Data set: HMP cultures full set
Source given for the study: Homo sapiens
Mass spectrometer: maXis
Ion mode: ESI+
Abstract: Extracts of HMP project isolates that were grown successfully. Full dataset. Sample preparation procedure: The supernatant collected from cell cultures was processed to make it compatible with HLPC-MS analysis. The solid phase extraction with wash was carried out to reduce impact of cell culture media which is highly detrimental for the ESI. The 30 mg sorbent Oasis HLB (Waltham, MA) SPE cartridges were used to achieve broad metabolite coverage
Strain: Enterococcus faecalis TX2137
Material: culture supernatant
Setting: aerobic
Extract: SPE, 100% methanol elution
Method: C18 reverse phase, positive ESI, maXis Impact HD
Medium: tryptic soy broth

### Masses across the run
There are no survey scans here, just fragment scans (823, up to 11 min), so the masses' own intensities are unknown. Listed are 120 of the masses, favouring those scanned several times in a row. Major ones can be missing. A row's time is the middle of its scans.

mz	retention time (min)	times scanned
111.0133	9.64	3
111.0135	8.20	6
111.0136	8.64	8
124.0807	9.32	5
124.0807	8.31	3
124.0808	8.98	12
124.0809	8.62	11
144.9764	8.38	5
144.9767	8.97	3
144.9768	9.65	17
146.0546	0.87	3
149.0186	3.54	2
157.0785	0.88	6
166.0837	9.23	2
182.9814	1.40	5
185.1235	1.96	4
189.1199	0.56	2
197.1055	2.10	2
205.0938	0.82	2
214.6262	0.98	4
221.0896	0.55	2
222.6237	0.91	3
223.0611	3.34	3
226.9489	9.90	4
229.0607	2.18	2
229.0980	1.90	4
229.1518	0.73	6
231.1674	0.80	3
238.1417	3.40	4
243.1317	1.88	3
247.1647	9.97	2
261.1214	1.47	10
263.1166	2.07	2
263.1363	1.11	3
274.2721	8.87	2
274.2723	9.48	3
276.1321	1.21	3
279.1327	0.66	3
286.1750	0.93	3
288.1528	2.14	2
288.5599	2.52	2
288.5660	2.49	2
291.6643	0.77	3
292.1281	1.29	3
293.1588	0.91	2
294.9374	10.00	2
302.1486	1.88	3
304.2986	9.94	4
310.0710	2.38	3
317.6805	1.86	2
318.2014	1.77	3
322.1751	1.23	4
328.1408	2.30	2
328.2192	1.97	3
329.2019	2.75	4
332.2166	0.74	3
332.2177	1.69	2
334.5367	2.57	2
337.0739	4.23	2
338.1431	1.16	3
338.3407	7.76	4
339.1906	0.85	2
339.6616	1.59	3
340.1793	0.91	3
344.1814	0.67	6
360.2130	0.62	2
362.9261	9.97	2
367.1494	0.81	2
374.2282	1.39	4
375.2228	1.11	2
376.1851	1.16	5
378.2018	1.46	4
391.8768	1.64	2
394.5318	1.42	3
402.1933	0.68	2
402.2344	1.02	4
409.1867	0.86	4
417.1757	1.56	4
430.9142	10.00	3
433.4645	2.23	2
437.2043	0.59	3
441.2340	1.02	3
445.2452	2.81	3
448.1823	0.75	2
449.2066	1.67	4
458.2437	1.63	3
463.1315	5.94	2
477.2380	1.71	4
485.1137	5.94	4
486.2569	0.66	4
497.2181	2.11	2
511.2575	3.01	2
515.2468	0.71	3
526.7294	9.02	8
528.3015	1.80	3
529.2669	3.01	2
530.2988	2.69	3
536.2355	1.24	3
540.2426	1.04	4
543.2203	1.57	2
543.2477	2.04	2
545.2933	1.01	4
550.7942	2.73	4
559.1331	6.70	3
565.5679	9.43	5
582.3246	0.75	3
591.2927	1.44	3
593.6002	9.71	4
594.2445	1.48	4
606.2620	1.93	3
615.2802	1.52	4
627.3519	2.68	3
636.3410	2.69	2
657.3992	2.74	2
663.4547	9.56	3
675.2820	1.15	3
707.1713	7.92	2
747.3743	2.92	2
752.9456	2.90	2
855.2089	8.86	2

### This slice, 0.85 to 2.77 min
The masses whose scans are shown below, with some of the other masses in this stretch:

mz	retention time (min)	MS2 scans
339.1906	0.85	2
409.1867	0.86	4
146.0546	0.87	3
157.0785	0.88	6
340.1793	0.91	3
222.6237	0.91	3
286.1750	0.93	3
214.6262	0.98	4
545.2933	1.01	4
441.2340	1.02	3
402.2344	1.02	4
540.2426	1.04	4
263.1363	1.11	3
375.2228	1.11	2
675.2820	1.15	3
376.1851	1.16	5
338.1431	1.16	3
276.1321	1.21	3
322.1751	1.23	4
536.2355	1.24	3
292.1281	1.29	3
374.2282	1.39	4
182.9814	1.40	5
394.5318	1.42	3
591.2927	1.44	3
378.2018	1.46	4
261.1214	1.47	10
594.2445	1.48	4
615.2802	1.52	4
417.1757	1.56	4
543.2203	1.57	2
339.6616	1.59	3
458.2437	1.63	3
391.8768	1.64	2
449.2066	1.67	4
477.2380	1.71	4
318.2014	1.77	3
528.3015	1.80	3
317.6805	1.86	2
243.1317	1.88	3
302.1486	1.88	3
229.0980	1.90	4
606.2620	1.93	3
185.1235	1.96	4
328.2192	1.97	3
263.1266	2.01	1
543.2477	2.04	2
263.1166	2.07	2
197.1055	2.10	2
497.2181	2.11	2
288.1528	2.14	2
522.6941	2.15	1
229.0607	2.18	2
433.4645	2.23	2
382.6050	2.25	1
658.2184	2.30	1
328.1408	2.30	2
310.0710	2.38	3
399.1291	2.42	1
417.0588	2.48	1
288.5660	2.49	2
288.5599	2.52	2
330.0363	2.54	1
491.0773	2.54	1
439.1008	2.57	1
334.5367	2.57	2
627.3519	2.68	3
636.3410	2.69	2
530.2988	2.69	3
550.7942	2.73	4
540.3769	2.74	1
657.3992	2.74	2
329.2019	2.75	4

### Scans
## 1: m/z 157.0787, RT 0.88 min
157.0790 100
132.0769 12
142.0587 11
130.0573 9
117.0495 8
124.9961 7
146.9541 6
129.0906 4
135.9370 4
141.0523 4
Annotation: Not annotated.

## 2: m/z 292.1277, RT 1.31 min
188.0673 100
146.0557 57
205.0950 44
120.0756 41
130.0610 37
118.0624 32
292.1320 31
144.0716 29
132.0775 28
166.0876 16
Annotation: Likely formula C14H17N3O4 ([M+H]+, ion C14H18N3O4+). Class: Carboxylic acids and derivatives.
Annotated peaks:
- 120.0756 C3H10N3O2+
- 130.0610 C4H8N3O2+
- 146.0557 C4H8N3O3+
- 188.0673 C6H10N3O4+
- 205.0950 C11H13N2O2+ loss of C3H5NO2
Possible structures for C14H17N3O4 [M+H]+ (probability):
- NC(CO)C(=O)NC(Cc1c[nH]c2ccccc12)C(=O)O 0.37
- none of these 0.63

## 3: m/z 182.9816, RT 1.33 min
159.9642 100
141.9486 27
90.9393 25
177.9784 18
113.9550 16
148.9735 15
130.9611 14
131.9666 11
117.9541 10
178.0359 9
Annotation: Likely inorganic or metal-containing ion.

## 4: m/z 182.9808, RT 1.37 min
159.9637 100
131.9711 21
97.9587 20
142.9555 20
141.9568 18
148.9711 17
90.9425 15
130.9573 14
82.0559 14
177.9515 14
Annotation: Likely inorganic or metal-containing ion. A better scan would help confirm this.

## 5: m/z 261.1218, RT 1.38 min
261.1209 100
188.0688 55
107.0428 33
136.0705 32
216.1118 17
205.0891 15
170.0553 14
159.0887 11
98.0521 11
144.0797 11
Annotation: [M+H]+ of C14H16N2O3; a weak lead is cyclo(tyrosyl-prolyl), O=C1NC(Cc2ccc(O)cc2)C(=O)N2CCCC12 or something close to it.

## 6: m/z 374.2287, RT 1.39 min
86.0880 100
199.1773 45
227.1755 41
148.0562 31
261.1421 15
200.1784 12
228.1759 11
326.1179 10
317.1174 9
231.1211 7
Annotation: Ion formula probably C17H32N3O6+. A better scan would help confirm this. Some main peaks are unassigned, so the spectrum may be mixed.

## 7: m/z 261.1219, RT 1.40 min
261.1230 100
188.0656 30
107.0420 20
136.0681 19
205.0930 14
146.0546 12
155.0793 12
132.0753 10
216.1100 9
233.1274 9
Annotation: Ion formula probably C14H17N2O3+. A better scan would help confirm this. Some main peaks are unassigned, so the spectrum may be mixed.

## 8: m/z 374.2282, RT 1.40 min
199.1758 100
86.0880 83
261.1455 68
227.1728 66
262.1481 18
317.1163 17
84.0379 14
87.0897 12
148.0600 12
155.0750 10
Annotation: Ion formula probably C17H32N3O6+. Some main peaks are unassigned, so the spectrum may be mixed.

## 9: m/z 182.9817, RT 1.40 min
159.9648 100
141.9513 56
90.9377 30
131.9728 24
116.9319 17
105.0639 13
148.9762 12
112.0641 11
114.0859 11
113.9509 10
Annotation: Likely inorganic or metal-containing ion.

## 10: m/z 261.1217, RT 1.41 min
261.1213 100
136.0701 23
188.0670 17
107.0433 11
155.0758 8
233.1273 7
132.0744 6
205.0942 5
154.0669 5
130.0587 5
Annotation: Ion formula probably C14H17N2O3+. A better scan would help confirm this.

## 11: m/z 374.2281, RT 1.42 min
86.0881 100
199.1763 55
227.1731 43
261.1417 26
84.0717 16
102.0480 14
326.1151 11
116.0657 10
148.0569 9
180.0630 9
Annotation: Ion formula probably C17H32N3O6+. A better scan would help confirm this. Some main peaks are unassigned, so the spectrum may be mixed.

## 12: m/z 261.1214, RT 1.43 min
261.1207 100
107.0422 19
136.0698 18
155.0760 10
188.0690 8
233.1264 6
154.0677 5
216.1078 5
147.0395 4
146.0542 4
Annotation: Ion formula probably C14H17N2O3+. A better scan would help confirm this.

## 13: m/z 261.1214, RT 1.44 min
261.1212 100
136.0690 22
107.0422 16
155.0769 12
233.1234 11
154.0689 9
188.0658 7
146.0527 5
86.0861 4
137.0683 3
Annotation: Composition C14H17N2O3+; not identified further. A better scan would help confirm this.

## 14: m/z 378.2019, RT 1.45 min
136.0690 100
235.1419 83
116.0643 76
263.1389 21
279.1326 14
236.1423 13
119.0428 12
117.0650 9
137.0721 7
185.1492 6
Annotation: Likely formula C19H27N3O5 ([M+H]+, ion C19H28N3O5+). Some main peaks are unassigned, so the spectrum may be mixed.

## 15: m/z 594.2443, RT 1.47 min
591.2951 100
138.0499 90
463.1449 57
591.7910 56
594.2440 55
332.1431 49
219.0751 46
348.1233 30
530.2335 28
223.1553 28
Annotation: Likely formula C23H39N5O11S ([M+H]+, ion C23H40N5O11S+). A better scan would help confirm this.
Annotated peaks:
- 219.0751 C11H11N2O3+
- 223.1553 C11H19N4O+
- 332.1431 C13H22N3O7+
- 463.1449 C17H27N4O9S+
- 594.2440 precursor

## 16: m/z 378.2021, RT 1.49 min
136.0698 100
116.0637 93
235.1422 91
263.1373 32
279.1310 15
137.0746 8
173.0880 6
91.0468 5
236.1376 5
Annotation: Likely formula C19H27N3O5 ([M+H]+, ion C19H28N3O5+). Some main peaks are unassigned, so the spectrum may be mixed.

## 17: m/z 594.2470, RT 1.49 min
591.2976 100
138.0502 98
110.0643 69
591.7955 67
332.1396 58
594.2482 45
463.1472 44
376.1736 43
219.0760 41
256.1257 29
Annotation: Likely formula C23H39N5O11S ([M+H]+, ion C23H40N5O11S+). A better scan would help confirm this.
Annotated peaks:
- 219.0760 C11H11N2O3+
- 463.1472 C17H27N4O9S+
- 594.2482 precursor

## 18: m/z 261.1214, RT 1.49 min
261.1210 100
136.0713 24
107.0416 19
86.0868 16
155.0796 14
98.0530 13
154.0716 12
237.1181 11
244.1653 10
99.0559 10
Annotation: Composition C14H17N2O3+; not identified further. A better scan would help confirm this. Some main peaks are unassigned, so the spectrum may be mixed.

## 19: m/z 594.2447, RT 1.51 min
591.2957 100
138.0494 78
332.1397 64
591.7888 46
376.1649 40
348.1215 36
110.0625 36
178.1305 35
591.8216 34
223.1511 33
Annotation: Likely formula C23H39N5O11S ([M+H]+, ion C23H40N5O11S+). A better scan would help confirm this.
Annotated peaks:
- 223.1511 C14H23S+

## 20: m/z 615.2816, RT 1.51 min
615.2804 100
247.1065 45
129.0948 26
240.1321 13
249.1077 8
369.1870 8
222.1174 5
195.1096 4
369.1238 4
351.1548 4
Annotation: Likely formula C26H42N6O9S ([M+H]+, ion C26H43N6O9S+). Class: Polypeptides. A better scan would help confirm this.
Annotated peaks:
- 247.1065 C13H15N2O3+
- 369.1238 C15H21N4O5S+
- 615.2804 precursor

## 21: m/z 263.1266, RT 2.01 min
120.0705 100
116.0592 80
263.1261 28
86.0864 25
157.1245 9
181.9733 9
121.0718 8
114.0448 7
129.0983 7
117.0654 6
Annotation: Unassigned.

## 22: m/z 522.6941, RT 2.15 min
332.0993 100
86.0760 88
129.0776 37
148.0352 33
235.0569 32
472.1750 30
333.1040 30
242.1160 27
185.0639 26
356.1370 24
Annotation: Unassigned.

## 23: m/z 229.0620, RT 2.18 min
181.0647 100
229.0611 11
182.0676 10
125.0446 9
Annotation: Ion formula probably C15H10NaO+.
Annotated peaks:
- 181.0647 C13H9O+ loss of C2HNa
- 229.0611 precursor
Possible structures for C15H10O [M+Na]+ (probability):
- 9-Ethynyl-9-fluorenol, C#CC1(O)c2ccccc2-c2ccccc21 0.10
- none of these 0.90

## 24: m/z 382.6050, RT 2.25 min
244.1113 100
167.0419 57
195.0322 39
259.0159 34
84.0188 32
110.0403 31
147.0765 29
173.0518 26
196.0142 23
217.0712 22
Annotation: Not annotated.

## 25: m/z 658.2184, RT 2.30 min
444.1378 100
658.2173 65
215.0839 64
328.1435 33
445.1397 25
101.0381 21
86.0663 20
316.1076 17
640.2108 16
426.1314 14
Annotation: Candidate ion formulas, none certain: C38H32N3O8+ 0.13. Low-mass fragments fit 101.0381 C8H5+.

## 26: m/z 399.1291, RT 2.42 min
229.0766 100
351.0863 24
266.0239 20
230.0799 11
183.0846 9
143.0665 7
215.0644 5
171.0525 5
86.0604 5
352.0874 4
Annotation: Candidate ion formulas, none certain: C19H19N4O6+ 0.11.

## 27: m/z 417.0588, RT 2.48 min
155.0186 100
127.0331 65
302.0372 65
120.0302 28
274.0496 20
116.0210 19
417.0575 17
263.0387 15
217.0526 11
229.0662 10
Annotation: Candidate ion formulas, none certain: C15H17N2O10S+ 0.34.

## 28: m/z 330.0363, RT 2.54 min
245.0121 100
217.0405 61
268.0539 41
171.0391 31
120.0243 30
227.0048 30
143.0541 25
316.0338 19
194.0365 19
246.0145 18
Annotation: Candidate ion formulas, none certain: C9H13N3NaO7S+ 0.10.

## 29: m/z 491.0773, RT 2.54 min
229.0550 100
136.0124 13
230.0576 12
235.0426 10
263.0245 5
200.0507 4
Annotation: Candidate ion formulas, none certain: C18H23N2O10S2+ 0.09.

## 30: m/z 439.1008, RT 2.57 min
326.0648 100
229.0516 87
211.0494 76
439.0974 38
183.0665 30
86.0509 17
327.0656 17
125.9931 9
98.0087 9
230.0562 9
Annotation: Candidate ion formulas, none certain: C17H20N4O8P+ 0.17.

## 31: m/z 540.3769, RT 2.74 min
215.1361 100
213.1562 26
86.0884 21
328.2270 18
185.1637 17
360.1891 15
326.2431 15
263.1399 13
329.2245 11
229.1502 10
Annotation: Ion formula probably C27H50N5O6+.
Annotated peaks:
- 185.1637 C10H21N2O+
- 263.1399 C14H19N2O3+
- 326.2431 C17H32N3O3+
- 360.1891 C14H26N5O6+
Possible structures for C27H49N5O6 [M+H]+ (probability):
- CCC(C)C(NC(=O)C(CC(C)C)NC(=O)C(N)C(C)C)C(=O)NC(C(=O)N1CCCC1C(=O)O)C(C)C 0.20
- none of these 0.80

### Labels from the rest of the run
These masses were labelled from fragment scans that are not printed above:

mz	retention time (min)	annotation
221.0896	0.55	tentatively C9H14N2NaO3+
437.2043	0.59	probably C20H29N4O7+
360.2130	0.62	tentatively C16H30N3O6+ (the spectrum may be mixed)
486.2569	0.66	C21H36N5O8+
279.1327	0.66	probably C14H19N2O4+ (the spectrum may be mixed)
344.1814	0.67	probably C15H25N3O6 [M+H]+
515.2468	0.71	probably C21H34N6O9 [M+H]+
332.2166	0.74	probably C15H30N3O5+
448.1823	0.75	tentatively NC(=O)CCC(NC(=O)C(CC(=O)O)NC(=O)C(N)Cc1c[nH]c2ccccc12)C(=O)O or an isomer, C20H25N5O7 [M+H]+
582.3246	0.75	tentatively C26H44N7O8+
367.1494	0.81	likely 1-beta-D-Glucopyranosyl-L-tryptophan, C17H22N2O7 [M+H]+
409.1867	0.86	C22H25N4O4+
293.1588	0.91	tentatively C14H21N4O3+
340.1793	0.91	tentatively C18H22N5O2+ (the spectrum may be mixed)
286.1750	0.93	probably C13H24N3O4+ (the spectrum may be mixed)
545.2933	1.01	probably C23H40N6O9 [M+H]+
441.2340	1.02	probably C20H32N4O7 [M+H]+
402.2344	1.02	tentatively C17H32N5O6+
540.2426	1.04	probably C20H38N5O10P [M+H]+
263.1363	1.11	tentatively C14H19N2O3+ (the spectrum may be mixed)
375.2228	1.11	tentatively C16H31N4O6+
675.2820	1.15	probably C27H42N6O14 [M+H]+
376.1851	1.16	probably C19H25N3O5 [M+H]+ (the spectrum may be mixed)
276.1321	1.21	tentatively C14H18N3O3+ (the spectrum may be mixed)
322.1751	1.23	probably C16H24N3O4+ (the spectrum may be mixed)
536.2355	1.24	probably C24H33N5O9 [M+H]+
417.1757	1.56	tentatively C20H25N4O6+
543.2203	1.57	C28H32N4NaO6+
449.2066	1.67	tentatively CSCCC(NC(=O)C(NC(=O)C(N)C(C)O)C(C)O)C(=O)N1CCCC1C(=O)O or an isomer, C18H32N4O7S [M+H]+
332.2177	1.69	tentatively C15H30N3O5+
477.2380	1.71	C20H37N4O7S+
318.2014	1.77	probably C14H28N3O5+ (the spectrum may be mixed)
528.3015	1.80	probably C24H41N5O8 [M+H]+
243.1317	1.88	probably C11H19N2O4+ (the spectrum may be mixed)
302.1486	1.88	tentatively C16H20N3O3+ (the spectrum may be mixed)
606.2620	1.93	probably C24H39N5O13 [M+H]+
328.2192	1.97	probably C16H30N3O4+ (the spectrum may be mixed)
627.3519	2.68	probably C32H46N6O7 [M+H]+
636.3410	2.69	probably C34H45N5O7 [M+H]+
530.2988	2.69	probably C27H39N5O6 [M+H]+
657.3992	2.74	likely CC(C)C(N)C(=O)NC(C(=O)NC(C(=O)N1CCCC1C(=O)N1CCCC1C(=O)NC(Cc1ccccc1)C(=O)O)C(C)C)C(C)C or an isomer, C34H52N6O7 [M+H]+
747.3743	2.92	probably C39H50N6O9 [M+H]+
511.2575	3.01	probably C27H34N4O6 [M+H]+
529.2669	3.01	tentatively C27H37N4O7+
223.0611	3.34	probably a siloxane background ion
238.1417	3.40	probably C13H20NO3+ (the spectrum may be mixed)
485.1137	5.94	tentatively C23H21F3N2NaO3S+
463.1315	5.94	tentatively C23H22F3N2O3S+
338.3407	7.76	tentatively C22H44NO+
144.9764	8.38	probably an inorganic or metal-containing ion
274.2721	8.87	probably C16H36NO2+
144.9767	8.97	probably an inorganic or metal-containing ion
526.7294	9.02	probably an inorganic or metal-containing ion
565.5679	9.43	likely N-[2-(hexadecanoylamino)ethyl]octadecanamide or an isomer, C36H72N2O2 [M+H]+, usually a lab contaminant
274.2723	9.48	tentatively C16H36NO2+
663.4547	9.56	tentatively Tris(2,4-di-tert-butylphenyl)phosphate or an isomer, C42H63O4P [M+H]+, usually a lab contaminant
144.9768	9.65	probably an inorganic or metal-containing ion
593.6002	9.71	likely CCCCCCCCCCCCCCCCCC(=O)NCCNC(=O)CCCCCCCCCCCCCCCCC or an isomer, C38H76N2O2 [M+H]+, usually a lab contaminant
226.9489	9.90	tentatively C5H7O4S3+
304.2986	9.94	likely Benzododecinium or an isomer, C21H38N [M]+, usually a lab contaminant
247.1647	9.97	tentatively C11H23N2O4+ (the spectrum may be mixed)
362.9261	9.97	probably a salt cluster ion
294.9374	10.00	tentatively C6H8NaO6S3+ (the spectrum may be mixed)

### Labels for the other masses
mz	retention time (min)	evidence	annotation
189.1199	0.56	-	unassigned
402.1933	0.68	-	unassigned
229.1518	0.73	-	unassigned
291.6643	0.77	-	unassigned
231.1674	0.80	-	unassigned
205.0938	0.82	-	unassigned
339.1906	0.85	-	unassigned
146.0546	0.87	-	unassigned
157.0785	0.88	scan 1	unassigned
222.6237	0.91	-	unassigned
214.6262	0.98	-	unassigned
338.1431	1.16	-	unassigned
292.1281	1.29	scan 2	probably C14H17N3O4 [M+H]+
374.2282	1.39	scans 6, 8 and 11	tentatively C17H32N3O6+ (the spectrum may be mixed)
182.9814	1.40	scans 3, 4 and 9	probably an inorganic or metal-containing ion
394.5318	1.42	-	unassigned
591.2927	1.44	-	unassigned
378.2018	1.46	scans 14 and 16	probably C19H27N3O5 [M+H]+ (the spectrum may be mixed)
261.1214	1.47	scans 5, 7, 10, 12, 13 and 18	tentatively cyclo(tyrosyl-prolyl) or an isomer, C14H16N2O3 [M+H]+
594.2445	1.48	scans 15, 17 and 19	probably C23H39N5O11S [M+H]+
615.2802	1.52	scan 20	probably C26H42N6O9S [M+H]+
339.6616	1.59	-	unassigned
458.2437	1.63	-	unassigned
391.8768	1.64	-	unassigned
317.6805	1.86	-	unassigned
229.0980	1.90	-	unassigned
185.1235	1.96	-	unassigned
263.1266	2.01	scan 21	unassigned
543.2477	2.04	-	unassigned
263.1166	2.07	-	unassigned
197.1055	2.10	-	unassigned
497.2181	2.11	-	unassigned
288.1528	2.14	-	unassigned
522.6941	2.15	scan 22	unassigned
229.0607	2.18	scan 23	tentatively C15H10NaO+
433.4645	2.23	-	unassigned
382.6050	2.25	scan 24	unassigned
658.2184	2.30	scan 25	unassigned
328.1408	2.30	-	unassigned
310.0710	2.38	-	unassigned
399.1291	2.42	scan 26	unassigned
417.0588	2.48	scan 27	unassigned
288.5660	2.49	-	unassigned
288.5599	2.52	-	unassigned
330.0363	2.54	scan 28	unassigned
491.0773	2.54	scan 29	unassigned
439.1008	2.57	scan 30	unassigned
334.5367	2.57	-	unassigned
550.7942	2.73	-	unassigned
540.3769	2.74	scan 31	tentatively C27H50N5O6+
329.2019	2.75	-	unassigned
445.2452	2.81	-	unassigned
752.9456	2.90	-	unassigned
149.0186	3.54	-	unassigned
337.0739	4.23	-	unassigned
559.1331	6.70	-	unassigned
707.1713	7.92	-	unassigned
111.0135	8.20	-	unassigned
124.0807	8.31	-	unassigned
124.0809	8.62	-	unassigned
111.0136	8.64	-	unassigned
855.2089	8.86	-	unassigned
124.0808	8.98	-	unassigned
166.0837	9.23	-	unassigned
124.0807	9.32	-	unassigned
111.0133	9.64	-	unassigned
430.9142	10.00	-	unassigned